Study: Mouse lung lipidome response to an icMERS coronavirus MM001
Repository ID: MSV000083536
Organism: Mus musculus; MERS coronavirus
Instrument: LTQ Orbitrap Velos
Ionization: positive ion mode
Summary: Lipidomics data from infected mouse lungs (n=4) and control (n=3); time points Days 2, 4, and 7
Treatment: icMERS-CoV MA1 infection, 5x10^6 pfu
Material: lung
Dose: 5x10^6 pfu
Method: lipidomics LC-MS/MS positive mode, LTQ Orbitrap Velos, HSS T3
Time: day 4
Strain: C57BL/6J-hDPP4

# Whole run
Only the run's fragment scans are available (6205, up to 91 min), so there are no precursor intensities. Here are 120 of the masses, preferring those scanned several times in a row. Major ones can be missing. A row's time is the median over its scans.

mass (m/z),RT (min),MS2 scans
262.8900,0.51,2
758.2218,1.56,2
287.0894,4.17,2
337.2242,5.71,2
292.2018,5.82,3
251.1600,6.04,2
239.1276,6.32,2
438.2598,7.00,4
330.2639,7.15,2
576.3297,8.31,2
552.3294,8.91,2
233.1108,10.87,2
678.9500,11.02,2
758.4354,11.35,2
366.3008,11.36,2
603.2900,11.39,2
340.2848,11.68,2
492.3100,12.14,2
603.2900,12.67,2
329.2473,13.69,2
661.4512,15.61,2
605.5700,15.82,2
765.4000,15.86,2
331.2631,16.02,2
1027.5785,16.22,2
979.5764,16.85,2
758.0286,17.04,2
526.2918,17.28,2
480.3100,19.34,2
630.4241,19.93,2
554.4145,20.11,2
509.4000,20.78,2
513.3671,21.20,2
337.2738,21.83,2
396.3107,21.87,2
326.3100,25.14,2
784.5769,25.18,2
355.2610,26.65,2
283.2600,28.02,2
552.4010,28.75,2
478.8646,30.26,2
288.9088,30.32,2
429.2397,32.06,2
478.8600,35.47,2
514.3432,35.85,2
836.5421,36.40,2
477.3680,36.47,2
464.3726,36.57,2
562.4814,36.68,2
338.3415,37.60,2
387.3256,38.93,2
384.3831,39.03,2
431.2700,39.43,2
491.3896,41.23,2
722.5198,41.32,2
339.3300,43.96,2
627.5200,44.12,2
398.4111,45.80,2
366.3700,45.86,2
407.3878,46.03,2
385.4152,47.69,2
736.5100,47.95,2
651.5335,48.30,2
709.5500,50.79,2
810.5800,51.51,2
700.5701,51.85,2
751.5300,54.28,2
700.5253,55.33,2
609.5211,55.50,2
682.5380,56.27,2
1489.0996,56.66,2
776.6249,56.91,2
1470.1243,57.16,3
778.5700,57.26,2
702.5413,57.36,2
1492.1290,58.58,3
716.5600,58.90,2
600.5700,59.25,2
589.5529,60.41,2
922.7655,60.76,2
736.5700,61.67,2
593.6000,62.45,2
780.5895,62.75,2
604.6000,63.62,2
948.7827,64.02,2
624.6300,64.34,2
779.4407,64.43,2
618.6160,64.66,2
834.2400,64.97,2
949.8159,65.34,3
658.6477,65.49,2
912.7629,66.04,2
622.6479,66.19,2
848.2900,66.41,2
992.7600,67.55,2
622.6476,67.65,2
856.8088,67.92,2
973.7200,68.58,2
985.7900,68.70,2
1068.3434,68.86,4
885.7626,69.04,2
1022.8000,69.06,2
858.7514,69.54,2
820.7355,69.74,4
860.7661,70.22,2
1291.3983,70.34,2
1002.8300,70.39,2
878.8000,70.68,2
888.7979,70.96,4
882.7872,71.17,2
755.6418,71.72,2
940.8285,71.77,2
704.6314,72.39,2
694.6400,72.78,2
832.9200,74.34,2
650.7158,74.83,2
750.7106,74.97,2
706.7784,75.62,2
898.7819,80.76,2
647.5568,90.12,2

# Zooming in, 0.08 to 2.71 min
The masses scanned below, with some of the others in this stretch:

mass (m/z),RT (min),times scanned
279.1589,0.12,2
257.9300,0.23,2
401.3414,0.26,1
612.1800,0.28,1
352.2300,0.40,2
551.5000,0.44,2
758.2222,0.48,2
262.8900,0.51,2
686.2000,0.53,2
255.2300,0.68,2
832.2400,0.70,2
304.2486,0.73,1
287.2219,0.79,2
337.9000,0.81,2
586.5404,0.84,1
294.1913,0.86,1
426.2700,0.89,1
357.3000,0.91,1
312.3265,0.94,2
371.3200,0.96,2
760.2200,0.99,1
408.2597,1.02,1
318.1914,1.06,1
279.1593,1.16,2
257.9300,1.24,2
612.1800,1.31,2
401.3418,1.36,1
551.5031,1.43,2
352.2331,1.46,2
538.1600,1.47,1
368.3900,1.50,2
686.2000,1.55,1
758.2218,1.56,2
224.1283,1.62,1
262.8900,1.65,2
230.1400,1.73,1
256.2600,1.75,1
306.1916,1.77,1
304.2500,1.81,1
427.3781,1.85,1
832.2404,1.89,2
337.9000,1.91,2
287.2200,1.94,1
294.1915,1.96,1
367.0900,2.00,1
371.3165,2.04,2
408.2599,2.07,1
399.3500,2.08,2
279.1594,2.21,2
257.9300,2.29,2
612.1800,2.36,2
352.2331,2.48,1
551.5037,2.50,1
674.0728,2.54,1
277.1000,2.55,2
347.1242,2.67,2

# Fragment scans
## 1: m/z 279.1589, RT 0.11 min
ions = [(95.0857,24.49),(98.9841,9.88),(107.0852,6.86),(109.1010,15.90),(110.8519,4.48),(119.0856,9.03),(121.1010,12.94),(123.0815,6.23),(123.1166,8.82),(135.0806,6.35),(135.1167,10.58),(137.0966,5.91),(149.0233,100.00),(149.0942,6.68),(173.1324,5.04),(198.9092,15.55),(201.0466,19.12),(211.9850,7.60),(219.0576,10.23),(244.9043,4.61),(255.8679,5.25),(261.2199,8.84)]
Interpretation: Ion C16H23O4+, likely [M+H]+ of C16H22O4; structure open. Confidence 0.96. Class: Benzene and substituted derivatives.
Peak assignments: m/z 95.0857 C7H11+; m/z 107.0852 C8H11+; m/z 109.1010 C8H13+; m/z 119.0856 C9H11+; m/z 121.1010 C9H13+; m/z 123.0815 C8H11O+; m/z 123.1166 C9H15+; m/z 135.0806 C9H11O+; m/z 135.1167 C10H15+; m/z 137.0966 C9H13O+; m/z 149.0233 C8H5O3+; m/z 173.1324 C13H17+

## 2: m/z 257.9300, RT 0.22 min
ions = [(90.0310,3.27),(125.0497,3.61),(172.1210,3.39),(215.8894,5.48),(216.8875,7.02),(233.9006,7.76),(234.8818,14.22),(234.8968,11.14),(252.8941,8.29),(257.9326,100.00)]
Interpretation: Reads as inorganic or metal-containing ion. Confidence 0.80.

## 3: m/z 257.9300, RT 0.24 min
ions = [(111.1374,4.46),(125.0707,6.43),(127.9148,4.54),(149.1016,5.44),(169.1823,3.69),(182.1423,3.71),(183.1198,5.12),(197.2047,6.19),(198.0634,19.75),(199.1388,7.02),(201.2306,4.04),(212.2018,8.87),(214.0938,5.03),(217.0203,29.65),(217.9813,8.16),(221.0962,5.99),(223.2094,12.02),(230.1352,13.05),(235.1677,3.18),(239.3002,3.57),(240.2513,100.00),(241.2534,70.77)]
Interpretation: Reads as inorganic or metal-containing ion. This scan alone may not settle the call. Confidence 0.78.

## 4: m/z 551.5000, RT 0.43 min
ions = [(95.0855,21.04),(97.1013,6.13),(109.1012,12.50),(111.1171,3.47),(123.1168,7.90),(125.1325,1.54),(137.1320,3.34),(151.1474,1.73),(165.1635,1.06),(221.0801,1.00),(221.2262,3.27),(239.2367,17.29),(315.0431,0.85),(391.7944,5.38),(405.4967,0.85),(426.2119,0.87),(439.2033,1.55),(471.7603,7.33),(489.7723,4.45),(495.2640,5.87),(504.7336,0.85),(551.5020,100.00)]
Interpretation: Composition C35H67O4+; not identified further. Confidence 1.00. Class: Glycerolipids.
Peak assignments: m/z 95.0855 C7H11+; m/z 97.1013 C7H13+; m/z 109.1012 C8H13+; m/z 111.1171 C8H15+; m/z 123.1168 C9H15+; m/z 125.1325 C9H17+; m/z 137.1320 C10H17+; m/z 151.1474 C11H19+; m/z 165.1635 C12H21+; m/z 221.2262 C16H29+; m/z 239.2367 C16H31O+; m/z 551.5020 C35H67O4+ precursor

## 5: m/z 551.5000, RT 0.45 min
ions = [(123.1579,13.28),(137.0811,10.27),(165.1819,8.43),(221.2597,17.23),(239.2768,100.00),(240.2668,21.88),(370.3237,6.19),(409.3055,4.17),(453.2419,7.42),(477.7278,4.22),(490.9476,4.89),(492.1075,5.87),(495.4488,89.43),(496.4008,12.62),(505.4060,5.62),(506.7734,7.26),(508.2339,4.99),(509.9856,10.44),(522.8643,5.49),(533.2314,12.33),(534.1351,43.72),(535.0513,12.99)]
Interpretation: Composition C35H67O4+; not identified further. This scan alone may not settle the call.

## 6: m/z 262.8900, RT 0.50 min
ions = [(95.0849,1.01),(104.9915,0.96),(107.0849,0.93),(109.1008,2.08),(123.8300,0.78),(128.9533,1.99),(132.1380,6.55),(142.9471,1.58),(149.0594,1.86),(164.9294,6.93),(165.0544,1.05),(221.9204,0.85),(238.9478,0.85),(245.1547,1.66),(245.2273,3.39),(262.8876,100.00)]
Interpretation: Reads as inorganic or metal-containing ion. This scan alone may not settle the call. Confidence 0.70.

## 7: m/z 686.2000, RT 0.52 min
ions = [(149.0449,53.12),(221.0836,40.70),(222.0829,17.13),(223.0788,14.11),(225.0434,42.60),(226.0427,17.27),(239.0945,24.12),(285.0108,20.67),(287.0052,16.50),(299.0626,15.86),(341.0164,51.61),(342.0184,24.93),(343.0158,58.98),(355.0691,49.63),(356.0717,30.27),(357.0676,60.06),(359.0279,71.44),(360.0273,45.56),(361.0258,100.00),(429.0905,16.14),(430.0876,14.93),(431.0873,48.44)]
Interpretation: Reads as siloxane background ion. Confidence 0.95.

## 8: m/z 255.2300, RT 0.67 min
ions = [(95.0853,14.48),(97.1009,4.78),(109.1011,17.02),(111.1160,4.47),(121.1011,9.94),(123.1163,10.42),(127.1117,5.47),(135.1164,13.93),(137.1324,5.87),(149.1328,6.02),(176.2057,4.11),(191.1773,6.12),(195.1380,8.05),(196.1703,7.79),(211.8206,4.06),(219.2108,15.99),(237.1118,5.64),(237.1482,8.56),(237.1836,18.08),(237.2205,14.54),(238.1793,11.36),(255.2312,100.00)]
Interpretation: Ion formula probably C16H31O2+. Confidence 0.85.
Peak assignments: m/z 95.0853 C7H11+; m/z 97.1009 C7H13+; m/z 109.1011 C8H13+; m/z 111.1160 C8H15+; m/z 121.1011 C9H13+; m/z 123.1163 C9H15+; m/z 127.1117 C8H15O+; m/z 135.1164 C10H15+; m/z 137.1324 C10H17+; m/z 219.2108 C16H27+; m/z 237.2205 C16H29O+; m/z 255.2312 C16H31O2+ precursor

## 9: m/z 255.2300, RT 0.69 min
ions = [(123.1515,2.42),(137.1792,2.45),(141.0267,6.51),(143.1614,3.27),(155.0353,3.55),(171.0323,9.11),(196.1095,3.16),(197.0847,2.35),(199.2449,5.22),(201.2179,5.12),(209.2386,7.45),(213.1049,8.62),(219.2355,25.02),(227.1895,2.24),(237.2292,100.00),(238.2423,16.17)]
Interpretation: Ion formula probably C16H31O2+. This scan alone may not settle the call. Some main peaks are unassigned, so the spectrum may be mixed.

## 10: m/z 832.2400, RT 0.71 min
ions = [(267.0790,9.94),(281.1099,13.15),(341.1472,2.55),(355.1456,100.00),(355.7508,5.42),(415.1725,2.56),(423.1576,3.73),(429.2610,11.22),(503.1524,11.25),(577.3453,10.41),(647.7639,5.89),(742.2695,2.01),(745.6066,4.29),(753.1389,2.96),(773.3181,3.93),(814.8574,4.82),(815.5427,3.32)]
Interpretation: Reads as siloxane background ion. This scan alone may not settle the call. Confidence 0.93.

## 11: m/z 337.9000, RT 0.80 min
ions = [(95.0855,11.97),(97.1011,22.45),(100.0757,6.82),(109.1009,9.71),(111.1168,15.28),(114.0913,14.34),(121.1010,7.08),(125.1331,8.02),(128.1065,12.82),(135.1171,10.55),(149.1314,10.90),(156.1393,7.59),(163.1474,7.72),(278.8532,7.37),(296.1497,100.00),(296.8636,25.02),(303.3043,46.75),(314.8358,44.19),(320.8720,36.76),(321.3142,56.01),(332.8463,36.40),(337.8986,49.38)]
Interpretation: Fragments with one fitting formula: 135.1171 C10H15+, 125.1331 C9H17+, 121.1010 C9H13+, 111.1168 C8H15+, 109.1009 C8H13+, 97.1011 C7H13+, 95.0855 C7H11+.

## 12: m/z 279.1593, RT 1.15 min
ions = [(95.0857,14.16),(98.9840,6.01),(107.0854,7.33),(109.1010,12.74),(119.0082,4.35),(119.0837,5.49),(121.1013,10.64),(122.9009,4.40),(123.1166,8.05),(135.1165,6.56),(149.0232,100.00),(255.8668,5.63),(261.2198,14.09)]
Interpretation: Ion C16H23O4+, likely [M+H]+ of C16H22O4; structure open. Confidence 0.97. Class: Benzene and substituted derivatives.
Peak assignments: m/z 95.0857 C7H11+; m/z 107.0854 C8H11+; m/z 109.1010 C8H13+; m/z 121.1013 C9H13+; m/z 123.1166 C9H15+; m/z 135.1165 C10H15+; m/z 149.0232 C8H5O3+

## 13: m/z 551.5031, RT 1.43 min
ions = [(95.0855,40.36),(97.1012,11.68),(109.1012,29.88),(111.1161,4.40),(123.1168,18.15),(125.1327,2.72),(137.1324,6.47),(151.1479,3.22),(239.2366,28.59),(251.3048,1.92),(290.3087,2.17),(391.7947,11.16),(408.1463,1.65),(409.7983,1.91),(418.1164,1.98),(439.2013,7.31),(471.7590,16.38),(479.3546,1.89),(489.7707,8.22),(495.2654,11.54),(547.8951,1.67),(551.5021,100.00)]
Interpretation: Composition C35H67O4+; not identified further. Confidence 1.00. Class: Glycerolipids.
Peak assignments: m/z 95.0855 C7H11+; m/z 97.1012 C7H13+; m/z 109.1012 C8H13+; m/z 111.1161 C8H15+; m/z 123.1168 C9H15+; m/z 125.1327 C9H17+; m/z 137.1324 C10H17+; m/z 151.1479 C11H19+; m/z 239.2366 C16H31O+; m/z 551.5021 C35H67O4+ precursor

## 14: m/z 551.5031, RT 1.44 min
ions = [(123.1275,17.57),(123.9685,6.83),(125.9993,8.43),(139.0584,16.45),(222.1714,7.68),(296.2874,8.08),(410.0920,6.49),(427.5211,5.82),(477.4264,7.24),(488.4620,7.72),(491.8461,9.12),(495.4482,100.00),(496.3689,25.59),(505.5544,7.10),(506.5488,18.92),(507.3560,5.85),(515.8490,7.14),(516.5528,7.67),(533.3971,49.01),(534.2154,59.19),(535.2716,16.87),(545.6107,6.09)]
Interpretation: Composition C35H67O4+; not identified further. This scan alone may not settle the call.

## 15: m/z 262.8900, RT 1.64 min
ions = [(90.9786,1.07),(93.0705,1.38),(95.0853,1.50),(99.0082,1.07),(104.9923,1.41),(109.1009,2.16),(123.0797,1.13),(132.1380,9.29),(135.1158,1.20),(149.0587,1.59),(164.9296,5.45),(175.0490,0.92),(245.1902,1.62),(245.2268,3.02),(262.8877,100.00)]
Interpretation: Reads as inorganic or metal-containing ion. This scan alone may not settle the call. Confidence 0.68.

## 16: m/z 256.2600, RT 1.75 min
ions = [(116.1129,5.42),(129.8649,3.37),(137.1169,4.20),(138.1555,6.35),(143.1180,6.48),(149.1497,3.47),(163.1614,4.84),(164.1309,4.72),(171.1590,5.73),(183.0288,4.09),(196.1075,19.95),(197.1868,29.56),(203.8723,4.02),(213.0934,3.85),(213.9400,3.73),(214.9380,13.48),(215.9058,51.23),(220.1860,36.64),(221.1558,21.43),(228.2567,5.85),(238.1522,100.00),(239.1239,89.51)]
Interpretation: Mass differences fit C3H9N to 197.1868.

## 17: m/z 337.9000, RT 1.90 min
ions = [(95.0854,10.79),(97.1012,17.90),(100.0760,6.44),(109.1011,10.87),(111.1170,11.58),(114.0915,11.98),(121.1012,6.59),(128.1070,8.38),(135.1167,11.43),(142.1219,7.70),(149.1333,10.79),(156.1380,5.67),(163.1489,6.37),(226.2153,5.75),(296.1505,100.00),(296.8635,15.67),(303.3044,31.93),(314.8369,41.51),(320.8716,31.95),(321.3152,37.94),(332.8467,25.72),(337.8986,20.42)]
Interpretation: Fragments with one fitting formula: 135.1167 C10H15+, 121.1012 C9H13+, 111.1170 C8H15+, 109.1011 C8H13+, 97.1012 C7H13+, 95.0854 C7H11+.

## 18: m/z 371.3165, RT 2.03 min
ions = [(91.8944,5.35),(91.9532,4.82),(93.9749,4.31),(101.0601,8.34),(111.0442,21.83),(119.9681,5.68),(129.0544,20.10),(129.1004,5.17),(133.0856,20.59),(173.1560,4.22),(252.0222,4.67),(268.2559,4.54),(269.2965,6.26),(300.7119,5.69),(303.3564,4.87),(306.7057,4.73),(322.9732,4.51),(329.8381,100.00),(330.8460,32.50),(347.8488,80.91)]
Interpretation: Ion formula probably C22H43O4+. This spectrum alone may not be enough to confirm it. Some main peaks are unassigned, so the spectrum may be mixed.

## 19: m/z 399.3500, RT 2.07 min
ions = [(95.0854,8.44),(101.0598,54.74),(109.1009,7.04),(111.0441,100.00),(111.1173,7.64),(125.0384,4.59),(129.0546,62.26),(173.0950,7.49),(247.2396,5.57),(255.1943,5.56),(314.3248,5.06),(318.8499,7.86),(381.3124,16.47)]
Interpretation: Fragments with one fitting formula: 111.1173 C8H15+, 109.1009 C8H13+, 95.0854 C7H11+.

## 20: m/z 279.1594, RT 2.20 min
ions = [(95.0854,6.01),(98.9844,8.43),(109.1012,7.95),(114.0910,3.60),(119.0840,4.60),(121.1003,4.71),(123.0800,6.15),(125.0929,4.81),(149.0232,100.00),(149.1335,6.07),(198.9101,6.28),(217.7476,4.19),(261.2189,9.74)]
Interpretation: Ion C16H23O4+, likely [M+H]+ of C16H22O4; structure open. Confidence 0.95. Class: Benzene and substituted derivatives.
Peak assignments: m/z 95.0854 C7H11+; m/z 109.1012 C8H13+; m/z 121.1003 C9H13+; m/z 123.0800 C8H11O+; m/z 149.0232 C8H5O3+; m/z 149.1335 C11H17+

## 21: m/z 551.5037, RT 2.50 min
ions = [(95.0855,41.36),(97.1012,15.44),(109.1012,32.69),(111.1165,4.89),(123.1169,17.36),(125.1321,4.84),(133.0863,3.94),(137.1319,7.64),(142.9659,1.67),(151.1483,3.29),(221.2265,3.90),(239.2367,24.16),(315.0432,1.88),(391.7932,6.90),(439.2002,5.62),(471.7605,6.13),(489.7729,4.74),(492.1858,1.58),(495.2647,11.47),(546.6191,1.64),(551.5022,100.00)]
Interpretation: Composition C35H67O4+; not identified further. Confidence 1.00. Class: Glycerolipids.
Peak assignments: m/z 95.0855 C7H11+; m/z 97.1012 C7H13+; m/z 109.1012 C8H13+; m/z 111.1165 C8H15+; m/z 123.1169 C9H15+; m/z 125.1321 C9H17+; m/z 137.1319 C10H17+; m/z 151.1483 C11H19+; m/z 221.2265 C16H29+; m/z 239.2367 C16H31O+; m/z 551.5022 C35H67O4+ precursor

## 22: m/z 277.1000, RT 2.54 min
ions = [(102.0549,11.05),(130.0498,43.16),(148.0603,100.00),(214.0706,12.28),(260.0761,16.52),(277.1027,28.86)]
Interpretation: Ion C10H17N2O7+, likely [M+H]+ of C10H16N2O7; structure open. Confidence 0.98. Class: Carboxylic acids and derivatives.
Candidates for C10H16N2O7 [M+H]+, with the chance of each: .gamma.-Glutamyl-L-glutamic Acid, NC(CCC(=O)NC(CCC(=O)O)C(=O)O)C(=O)O, p=22%; other, p=78%
Peak assignments: m/z 102.0549 C4H8NO2+; m/z 130.0498 C5H8NO3+; m/z 148.0603 C5H10NO4+; m/z 214.0706 C9H12NO5+; m/z 260.0761 C10H14NO7+; m/z 277.1027 C10H17N2O7+ precursor

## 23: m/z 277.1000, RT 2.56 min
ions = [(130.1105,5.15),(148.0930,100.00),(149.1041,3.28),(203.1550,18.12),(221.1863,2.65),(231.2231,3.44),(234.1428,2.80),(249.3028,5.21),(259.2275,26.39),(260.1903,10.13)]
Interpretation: Composition C10H17N2O7+; not identified further. This scan alone may not settle the call.

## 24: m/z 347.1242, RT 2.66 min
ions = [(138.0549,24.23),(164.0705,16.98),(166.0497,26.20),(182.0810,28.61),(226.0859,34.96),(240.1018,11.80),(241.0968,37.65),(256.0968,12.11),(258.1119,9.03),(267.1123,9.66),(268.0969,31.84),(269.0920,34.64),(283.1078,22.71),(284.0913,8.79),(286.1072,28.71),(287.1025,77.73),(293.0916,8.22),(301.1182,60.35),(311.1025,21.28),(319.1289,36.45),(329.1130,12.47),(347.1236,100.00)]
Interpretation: Ion C17H19N2O6+, likely [M+H]+ of C17H18N2O6; structure open. Confidence 0.77.
Peak assignments: m/z 138.0549 C7H8NO2+; m/z 164.0705 C9H10NO2+; m/z 166.0497 C8H8NO3+; m/z 182.0810 C9H12NO3+; m/z 226.0859 C14H12NO2+; m/z 240.1018 C15H14NO2+; m/z 241.0968 C14H13N2O2+; m/z 256.0968 C15H14NO3+; m/z 258.1119 C15H16NO3+; m/z 267.1123 C16H15N2O2+; m/z 268.0969 C16H14NO3+; m/z 269.0920 C15H13N2O3+; m/z 283.1078 C16H15N2O3+; m/z 284.0913 C16H14NO4+; m/z 286.1072 C16H16NO4+; m/z 287.1025 C15H15N2O4+; m/z 293.0916 C17H13N2O3+; m/z 301.1182 C16H17N2O4+; m/z 311.1025 C17H15N2O4+; m/z 319.1289 C16H19N2O5+; m/z 329.1130 C17H17N2O5+; m/z 347.1236 C17H19N2O6+ precursor

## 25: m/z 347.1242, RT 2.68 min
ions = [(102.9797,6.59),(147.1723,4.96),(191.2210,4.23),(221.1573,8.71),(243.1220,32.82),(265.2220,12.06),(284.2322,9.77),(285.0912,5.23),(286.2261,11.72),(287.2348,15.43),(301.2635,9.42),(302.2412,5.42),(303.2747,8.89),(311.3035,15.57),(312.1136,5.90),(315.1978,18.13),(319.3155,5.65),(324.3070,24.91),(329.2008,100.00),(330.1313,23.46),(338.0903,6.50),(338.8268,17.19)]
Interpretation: Composition C17H19N2O6+; not identified further. This scan alone may not settle the call. Some main peaks are unassigned, so the spectrum may be mixed.

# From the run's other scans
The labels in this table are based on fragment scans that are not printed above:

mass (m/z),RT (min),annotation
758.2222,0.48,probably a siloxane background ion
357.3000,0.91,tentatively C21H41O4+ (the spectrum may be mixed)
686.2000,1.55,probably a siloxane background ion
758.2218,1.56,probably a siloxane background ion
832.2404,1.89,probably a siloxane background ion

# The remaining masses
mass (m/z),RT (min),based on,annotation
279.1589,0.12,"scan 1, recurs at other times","probably C16H22O4 [M+H]+ (perhaps background, or a peak's tail)"
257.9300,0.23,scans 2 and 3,probably an inorganic or metal-containing ion
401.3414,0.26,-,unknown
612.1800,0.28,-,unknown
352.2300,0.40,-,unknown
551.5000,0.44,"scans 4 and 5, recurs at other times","C35H67O4+ (perhaps background, or a peak's tail)"
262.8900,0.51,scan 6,probably an inorganic or metal-containing ion
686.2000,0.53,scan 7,probably a siloxane background ion
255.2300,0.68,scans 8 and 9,tentatively C16H31O2+
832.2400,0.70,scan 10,probably a siloxane background ion
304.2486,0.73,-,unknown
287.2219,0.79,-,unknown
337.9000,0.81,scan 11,unknown
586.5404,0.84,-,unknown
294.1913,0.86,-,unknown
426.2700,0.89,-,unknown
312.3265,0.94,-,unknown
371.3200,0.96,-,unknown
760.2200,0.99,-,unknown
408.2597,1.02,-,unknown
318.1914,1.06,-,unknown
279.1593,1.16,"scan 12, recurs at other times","probably C16H22O4 [M+H]+ (perhaps background, or a peak's tail)"
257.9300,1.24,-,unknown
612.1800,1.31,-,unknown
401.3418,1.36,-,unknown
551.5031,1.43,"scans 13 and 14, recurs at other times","C35H67O4+ (perhaps background, or a peak's tail)"
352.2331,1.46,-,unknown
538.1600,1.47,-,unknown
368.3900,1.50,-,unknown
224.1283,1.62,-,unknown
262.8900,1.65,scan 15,probably an inorganic or metal-containing ion
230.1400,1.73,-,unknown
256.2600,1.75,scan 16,unknown
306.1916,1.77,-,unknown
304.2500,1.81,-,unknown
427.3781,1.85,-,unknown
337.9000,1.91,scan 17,unknown
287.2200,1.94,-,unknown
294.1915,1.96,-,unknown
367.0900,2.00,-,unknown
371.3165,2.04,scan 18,tentatively C22H43O4+ (the spectrum may be mixed)
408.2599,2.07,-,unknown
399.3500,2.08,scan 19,unknown
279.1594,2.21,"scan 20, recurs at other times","probably C16H22O4 [M+H]+ (perhaps background, or a peak's tail)"
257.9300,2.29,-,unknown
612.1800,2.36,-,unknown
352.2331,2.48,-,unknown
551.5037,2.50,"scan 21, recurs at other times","C35H67O4+ (perhaps background, or a peak's tail)"
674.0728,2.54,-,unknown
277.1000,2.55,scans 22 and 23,probably C10H16N2O7 [M+H]+
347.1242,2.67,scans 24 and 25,probably C17H18N2O6 [M+H]+